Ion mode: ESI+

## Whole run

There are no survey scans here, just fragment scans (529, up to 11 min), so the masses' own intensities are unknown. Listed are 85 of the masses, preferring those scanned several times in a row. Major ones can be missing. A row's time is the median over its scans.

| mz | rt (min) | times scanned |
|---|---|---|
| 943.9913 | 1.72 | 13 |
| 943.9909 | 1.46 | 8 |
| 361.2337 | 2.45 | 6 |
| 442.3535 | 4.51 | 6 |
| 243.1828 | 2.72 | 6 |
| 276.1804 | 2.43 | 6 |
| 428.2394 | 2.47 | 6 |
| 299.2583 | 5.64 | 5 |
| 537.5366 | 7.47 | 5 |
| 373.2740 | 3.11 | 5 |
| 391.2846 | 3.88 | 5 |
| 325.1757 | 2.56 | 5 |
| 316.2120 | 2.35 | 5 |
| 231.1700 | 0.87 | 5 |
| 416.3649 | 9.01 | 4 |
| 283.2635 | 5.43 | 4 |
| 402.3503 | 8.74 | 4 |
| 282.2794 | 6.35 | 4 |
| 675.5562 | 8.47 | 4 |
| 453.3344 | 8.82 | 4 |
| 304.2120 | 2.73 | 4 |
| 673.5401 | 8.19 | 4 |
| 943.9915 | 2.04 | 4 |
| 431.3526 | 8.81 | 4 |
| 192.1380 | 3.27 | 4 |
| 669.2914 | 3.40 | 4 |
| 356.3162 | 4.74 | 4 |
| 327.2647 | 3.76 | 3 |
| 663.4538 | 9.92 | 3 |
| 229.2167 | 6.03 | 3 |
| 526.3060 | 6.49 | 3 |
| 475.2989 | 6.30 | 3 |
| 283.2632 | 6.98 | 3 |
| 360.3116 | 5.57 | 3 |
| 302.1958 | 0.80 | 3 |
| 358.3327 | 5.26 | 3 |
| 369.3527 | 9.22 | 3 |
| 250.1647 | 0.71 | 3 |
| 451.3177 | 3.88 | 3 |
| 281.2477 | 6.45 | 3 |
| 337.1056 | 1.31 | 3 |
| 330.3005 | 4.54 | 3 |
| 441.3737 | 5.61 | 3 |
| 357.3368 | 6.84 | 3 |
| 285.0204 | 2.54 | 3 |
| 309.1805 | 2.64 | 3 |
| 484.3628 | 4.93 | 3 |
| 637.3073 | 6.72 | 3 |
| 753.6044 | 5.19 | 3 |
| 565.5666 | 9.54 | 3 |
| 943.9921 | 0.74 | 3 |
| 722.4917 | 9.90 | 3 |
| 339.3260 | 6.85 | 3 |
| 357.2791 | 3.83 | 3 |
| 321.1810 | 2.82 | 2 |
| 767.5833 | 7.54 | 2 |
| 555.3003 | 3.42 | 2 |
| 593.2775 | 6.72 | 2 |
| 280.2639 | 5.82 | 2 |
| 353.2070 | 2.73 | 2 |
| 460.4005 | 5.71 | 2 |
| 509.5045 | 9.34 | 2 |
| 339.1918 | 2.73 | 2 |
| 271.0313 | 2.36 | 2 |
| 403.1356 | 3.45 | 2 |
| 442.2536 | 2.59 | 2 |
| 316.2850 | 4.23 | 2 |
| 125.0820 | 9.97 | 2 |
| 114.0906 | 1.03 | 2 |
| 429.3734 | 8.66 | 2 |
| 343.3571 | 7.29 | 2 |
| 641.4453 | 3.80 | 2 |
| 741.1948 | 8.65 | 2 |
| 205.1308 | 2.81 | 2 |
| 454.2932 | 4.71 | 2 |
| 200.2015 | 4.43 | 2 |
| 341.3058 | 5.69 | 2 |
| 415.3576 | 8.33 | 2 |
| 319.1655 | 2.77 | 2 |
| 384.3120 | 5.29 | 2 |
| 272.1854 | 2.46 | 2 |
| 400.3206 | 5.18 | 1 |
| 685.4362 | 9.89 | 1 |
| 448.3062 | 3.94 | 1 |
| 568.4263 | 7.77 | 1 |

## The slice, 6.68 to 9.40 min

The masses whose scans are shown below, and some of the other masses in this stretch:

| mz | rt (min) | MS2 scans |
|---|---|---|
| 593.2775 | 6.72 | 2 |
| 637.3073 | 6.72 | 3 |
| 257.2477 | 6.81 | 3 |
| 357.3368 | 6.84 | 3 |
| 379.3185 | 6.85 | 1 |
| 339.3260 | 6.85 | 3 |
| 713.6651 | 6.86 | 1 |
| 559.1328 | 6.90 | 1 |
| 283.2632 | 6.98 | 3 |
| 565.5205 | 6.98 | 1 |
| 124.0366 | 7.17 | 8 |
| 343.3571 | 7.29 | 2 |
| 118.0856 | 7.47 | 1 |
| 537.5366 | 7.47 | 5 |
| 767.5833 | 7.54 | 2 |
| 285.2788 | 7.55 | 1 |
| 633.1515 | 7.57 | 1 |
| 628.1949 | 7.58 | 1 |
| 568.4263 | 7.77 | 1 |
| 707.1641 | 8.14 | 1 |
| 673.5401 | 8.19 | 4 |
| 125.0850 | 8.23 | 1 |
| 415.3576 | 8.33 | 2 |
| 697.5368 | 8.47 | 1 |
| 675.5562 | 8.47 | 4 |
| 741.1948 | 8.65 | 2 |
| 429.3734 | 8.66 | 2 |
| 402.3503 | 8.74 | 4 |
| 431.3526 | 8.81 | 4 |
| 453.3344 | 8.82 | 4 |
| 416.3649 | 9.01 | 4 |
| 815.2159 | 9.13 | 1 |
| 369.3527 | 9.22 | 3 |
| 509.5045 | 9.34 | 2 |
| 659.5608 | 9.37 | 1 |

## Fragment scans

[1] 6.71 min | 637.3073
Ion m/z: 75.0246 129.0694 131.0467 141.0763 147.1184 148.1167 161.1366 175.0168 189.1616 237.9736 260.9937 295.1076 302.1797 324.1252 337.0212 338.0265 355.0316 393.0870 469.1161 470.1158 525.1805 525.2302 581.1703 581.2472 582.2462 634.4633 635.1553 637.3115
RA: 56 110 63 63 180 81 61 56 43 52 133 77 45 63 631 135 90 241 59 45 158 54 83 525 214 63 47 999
Fragments with one fitting formula: 141.0763 C5H9N4O+, 129.0694 C10H9+.

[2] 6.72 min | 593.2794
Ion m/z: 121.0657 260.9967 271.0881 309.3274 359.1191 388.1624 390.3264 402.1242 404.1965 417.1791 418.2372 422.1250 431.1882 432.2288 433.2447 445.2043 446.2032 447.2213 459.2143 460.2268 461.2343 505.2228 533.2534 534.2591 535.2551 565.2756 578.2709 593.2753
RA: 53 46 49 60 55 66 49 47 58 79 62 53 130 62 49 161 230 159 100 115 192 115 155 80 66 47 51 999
Best ion formula, uncertain: C35H37N4O5+. A better scan would help confirm this.
Annotated peaks:
121.0657 C8H9O+
271.0881 C18H11N2O+
359.1191 C25H15N2O+
402.1242 C26H16N3O2+
404.1965 C24H26N3O3+
417.1791 C25H25N2O4+
418.2372 C27H32NO3+
422.1250 C26H18N2O4+•
431.1882 C28H23N4O+
445.2043 C29H25N4O+
447.2213 C31H29NO2+•
460.2268 C32H30NO2+
461.2343 C30H29N4O+
505.2228 C31H29N4O3+
533.2534 C33H33N4O3+
534.2591 C33H34N4O3+•
535.2551 C34H35N2O4+
593.2753 precursor

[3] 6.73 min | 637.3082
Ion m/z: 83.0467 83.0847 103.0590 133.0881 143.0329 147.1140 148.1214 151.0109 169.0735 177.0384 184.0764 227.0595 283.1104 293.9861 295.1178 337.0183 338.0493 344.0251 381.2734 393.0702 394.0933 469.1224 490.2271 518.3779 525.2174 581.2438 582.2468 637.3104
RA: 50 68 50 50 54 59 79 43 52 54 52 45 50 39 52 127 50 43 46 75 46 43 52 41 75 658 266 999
Neutral losses: C4H8 to 581.2438. Fragments with one fitting formula: 83.0847 C6H11+.

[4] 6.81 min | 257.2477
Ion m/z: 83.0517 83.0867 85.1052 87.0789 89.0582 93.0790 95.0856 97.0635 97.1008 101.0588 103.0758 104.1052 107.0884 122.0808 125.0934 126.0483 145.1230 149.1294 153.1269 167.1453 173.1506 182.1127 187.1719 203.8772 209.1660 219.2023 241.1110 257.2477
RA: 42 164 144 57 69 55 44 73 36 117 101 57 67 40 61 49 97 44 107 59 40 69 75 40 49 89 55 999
The ion is C16H33O2+.

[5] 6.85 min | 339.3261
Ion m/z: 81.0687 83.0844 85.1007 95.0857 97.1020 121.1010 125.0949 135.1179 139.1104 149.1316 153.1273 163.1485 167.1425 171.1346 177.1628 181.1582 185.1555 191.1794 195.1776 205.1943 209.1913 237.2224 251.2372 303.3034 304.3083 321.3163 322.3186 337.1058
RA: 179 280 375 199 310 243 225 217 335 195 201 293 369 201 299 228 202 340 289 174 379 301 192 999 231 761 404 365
A weak lead: FA 22:1, C22H42O2, [M+H]+.
Annotated peaks:
81.0687 C6H9+
83.0844 C6H11+
85.1007 C6H13+
95.0857 C7H11+
97.1020 C7H13+
121.1010 C9H13+
125.0949 C8H13O+
149.1316 C11H17+
153.1273 C10H17O+
163.1485 C12H19+
167.1425 C11H19O+
177.1628 C13H21+
181.1582 C12H21O+
237.2224 C16H29O+
251.2372 C17H31O+
303.3034 C22H39+
321.3163 C22H41O+

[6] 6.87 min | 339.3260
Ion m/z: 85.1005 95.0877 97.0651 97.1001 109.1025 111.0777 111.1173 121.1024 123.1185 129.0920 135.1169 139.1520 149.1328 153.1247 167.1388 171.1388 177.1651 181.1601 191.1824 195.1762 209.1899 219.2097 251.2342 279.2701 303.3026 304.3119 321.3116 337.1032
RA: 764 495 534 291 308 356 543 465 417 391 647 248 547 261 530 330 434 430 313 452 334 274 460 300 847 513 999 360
The ion is C22H43O2+. A better scan would help confirm this.

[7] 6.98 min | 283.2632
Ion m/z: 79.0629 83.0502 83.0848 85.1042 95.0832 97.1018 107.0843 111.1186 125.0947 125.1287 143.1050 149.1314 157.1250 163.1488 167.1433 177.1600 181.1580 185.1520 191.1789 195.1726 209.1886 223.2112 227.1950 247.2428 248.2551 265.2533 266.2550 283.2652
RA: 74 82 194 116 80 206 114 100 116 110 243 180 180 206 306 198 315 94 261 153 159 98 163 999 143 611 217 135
Likely formula C18H34O2 ([M+H]+, ion C18H35O2+). Class: Fatty Acyls.
Annotated peaks:
83.0502 C5H7O+
83.0848 C6H11+
97.1018 C7H13+
107.0843 C8H11+
149.1314 C11H17+
167.1433 C11H19O+
181.1580 C12H21O+
209.1886 C14H25O+
247.2428 C18H31+
265.2533 C18H33O+
283.2652 precursor

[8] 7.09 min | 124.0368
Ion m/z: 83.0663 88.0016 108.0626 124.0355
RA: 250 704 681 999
Best ion formula, uncertain: C4H7NNaO2+. A better scan would help confirm this.

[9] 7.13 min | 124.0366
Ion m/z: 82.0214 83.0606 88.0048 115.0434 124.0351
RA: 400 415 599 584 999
Best ion formula, uncertain: C4H7NNaO2+. A better scan would help confirm this.

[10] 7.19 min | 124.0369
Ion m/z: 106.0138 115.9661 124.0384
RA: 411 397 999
Best ion formula, uncertain: C4H7NNaO2+. A better scan would help confirm this.

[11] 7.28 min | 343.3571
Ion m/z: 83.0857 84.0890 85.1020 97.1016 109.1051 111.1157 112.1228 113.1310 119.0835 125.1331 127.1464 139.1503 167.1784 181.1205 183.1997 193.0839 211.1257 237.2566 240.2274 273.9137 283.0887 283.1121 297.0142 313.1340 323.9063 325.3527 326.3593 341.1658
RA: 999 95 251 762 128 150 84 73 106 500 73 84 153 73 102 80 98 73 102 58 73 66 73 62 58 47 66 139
Best ion formula, uncertain: C22H47O2+. Class: Fatty Acyls.
Structure candidates for C22H46O2 [M+H]+, most likely first:
docosane-1,13-diol, CCCCCCCCCC(O)CCCCCCCCCCCCO: 0.14
1,2-docosanediol, CCCCCCCCCCCCCCCCCCCCC(O)CO: 0.09
docosane-1,18-diol, CCCCC(O)CCCCCCCCCCCCCCCCCO: 0.08
1,22-Docosanediol, OCCCCCCCCCCCCCCCCCCCCCCO: 0.06
docosane-1,3-diol, CCCCCCCCCCCCCCCCCCCC(O)CCO: 0.05
not listed: 0.58
Annotated peaks:
83.0857 C6H11+
85.1020 C6H13+
97.1016 C7H13+
111.1157 C8H15+
125.1331 C9H17+
167.1784 C12H23+

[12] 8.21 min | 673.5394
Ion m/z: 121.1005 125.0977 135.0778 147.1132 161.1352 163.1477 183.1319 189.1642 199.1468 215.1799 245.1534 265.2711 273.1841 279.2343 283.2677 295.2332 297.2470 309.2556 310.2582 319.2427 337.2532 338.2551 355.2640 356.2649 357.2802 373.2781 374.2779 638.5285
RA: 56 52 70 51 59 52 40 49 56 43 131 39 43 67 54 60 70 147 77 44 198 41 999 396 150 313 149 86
[M+H]+ of C42H72O6; a weak lead is CCCCCCCCC=CCCCCCCCC(=O)OC1CCC2(C)C(C1)CC(O)C1C2CC(O)C2(C)C(C(C)CCC(=O)O)CCC12 or something close to it. Class: Steroids and steroid derivatives. A better scan would help confirm this.
Structure candidates for C42H72O6 [M+H]+, most likely first:
CCCCCCCCC=CCCCCCCCC(=O)OC1CCC2(C)C(C1)CC(O)C1C2CC(O)C2(C)C(C(C)CCC(=O)O)CCC12: 0.15
not listed: 0.85
Annotated peaks:
121.1005 C9H13+
163.1477 C12H19+
189.1642 C14H21+
199.1468 C15H19+
215.1799 C16H23+
245.1534 C16H21O2+
273.1841 C18H25O2+
309.2556 C23H33+
319.2427 C24H31+
337.2532 C24H33O+
355.2640 C24H35O2+
357.2802 C24H37O2+

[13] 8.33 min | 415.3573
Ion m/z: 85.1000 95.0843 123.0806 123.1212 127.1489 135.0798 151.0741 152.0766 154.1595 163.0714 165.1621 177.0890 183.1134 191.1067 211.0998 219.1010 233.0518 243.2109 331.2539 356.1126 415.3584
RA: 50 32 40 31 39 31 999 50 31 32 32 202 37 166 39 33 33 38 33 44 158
Best ion formula, uncertain: C28H47O2+. Class: Prenol lipids.
Structure candidates for C28H46O2 [M+H]+, most likely first:
CC(=CCCC1(C)CCc2cc(O)c(C)c(C)c2O1)CCCC(C)CCCC(C)C: 0.14
CC(C)=CCCC(C)CCCC(C)CCCC1(C)CCc2cc(O)c(C)c(C)c2O1: 0.13
CC(=CCCC(C)CCCC1(C)CCc2c(C)c(O)cc(C)c2O1)CCCC(C)C: 0.10
CC(=CCCC(C)CCCC1(C)CCc2cc(O)c(C)c(C)c2O1)CCCC(C)C: 0.10
CC(C)=CCCC(C)CCCC(C)CCCC1(C)CCc2c(C)c(O)cc(C)c2O1: 0.09
not listed: 0.44
Annotated peaks:
85.1000 C6H13+
123.0806 C8H11O+
151.0741 C9H11O2+
191.1067 C12H15O2+
415.3584 precursor

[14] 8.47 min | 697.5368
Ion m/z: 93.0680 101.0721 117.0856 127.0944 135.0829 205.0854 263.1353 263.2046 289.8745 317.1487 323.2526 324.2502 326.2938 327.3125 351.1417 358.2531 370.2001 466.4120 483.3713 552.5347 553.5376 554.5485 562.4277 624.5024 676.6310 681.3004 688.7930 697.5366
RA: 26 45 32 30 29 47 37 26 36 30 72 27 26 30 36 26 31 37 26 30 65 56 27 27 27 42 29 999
Best ion formula, uncertain: C42H74NaO6+. Another ion of the same compound would help confirm this.

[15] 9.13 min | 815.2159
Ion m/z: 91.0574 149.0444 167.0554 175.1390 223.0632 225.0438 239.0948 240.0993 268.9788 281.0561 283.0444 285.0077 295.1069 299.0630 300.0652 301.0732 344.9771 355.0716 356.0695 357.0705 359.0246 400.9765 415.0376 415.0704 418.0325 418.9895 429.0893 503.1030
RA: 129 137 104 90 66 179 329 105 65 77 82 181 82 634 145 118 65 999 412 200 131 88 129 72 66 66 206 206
Reads as siloxane background ion.

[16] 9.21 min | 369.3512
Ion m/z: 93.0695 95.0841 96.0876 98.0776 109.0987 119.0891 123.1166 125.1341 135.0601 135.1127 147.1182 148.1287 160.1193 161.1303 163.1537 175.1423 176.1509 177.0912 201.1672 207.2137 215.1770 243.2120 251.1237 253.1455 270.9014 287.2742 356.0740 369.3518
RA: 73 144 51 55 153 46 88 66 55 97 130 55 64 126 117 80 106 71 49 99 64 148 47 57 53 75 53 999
Best ion formula, uncertain: C27H45+.

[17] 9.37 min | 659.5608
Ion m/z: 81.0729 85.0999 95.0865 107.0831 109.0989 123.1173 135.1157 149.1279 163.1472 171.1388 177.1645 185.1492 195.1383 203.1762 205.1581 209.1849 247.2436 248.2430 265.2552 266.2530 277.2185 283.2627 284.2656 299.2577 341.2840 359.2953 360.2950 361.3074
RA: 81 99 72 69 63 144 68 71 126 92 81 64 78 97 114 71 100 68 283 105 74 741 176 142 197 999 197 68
Likely formula C42H74O5 ([M+H]+, ion C42H75O5+). Class: Steroids and steroid derivatives.
Annotated peaks:
95.0865 C7H11+
123.1173 C9H15+
135.1157 C10H15+
163.1472 C12H19+
171.1388 C10H19O2+
177.1645 C13H21+
195.1383 C12H19O2+
205.1581 C14H21O+
283.2627 C18H35O2+
299.2577 C18H35O3+
341.2840 C24H37O+
359.2953 C24H39O2+
361.3074 C24H41O2+

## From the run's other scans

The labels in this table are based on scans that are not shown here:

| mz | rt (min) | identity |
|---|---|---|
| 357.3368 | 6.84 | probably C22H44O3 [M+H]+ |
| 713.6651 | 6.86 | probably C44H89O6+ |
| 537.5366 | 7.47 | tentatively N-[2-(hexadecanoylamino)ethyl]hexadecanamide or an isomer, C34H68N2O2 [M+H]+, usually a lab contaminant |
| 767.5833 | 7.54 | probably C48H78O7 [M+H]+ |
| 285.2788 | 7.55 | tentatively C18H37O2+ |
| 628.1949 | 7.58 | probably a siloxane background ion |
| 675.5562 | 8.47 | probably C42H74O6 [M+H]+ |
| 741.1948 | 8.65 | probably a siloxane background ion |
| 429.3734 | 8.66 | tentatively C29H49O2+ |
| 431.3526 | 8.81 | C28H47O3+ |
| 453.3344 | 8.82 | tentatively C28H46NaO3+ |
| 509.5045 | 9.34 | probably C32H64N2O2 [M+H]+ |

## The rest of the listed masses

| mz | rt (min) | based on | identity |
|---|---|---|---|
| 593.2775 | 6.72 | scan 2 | tentatively C35H37N4O5+ |
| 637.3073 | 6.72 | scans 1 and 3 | unknown |
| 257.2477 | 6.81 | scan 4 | probably C16H33O2+ |
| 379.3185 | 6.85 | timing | probably [M+Na]+ of the molecule that gives 357.3368 (C22H44O3) |
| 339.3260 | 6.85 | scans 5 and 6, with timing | tentatively FA 22:1, C22H42O2 [M+H]+, though it may just be [M+H-H2O]+ of the molecule that gives 357.3368 (C22H44O3) |
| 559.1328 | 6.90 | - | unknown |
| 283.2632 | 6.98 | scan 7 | probably C18H34O2 [M+H]+ |
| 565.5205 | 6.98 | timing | probably [2M+H]+ of the molecule that gives 283.2632 (C18H34O2) |
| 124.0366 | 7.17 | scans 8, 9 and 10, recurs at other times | tentatively C4H7NNaO2+ (perhaps background, or a peak's tail) |
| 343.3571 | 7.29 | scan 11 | tentatively C22H47O2+ |
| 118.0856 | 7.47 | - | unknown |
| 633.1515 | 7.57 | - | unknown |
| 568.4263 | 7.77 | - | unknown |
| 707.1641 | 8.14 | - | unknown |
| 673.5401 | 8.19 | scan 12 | tentatively CCCCCCCCC=CCCCCCCCC(=O)OC1CCC2(C)C(C1)CC(O)C1C2CC(O)C2(C)C(C(C)CCC(=O)O)CCC12 or an isomer, C42H72O6 [M+H]+ |
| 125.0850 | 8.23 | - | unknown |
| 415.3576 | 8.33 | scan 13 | tentatively C28H47O2+ |
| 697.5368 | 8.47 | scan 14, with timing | probably [M+Na]+ of the molecule that gives 675.5562 (C42H74O6) |
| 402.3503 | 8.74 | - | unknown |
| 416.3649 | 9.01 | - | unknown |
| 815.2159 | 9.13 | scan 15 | probably a siloxane background ion |
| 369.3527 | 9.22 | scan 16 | tentatively C27H45+ |
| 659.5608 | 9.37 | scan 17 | probably C42H74O5 [M+H]+ |

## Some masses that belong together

- At 6.84 min, 2 masses probably come from one molecule, C22H44O3: 357.3368 [M+H]+ and 379.3185 [M+Na]+.
- At 6.98 min, 2 masses probably come from one molecule, C18H34O2: 283.2632 [M+H]+ and 565.5205 [2M+H]+.
- At 8.47 min, 2 masses probably come from one molecule, C42H74O6: 675.5562 [M+H]+ and 697.5368 [M+Na]+.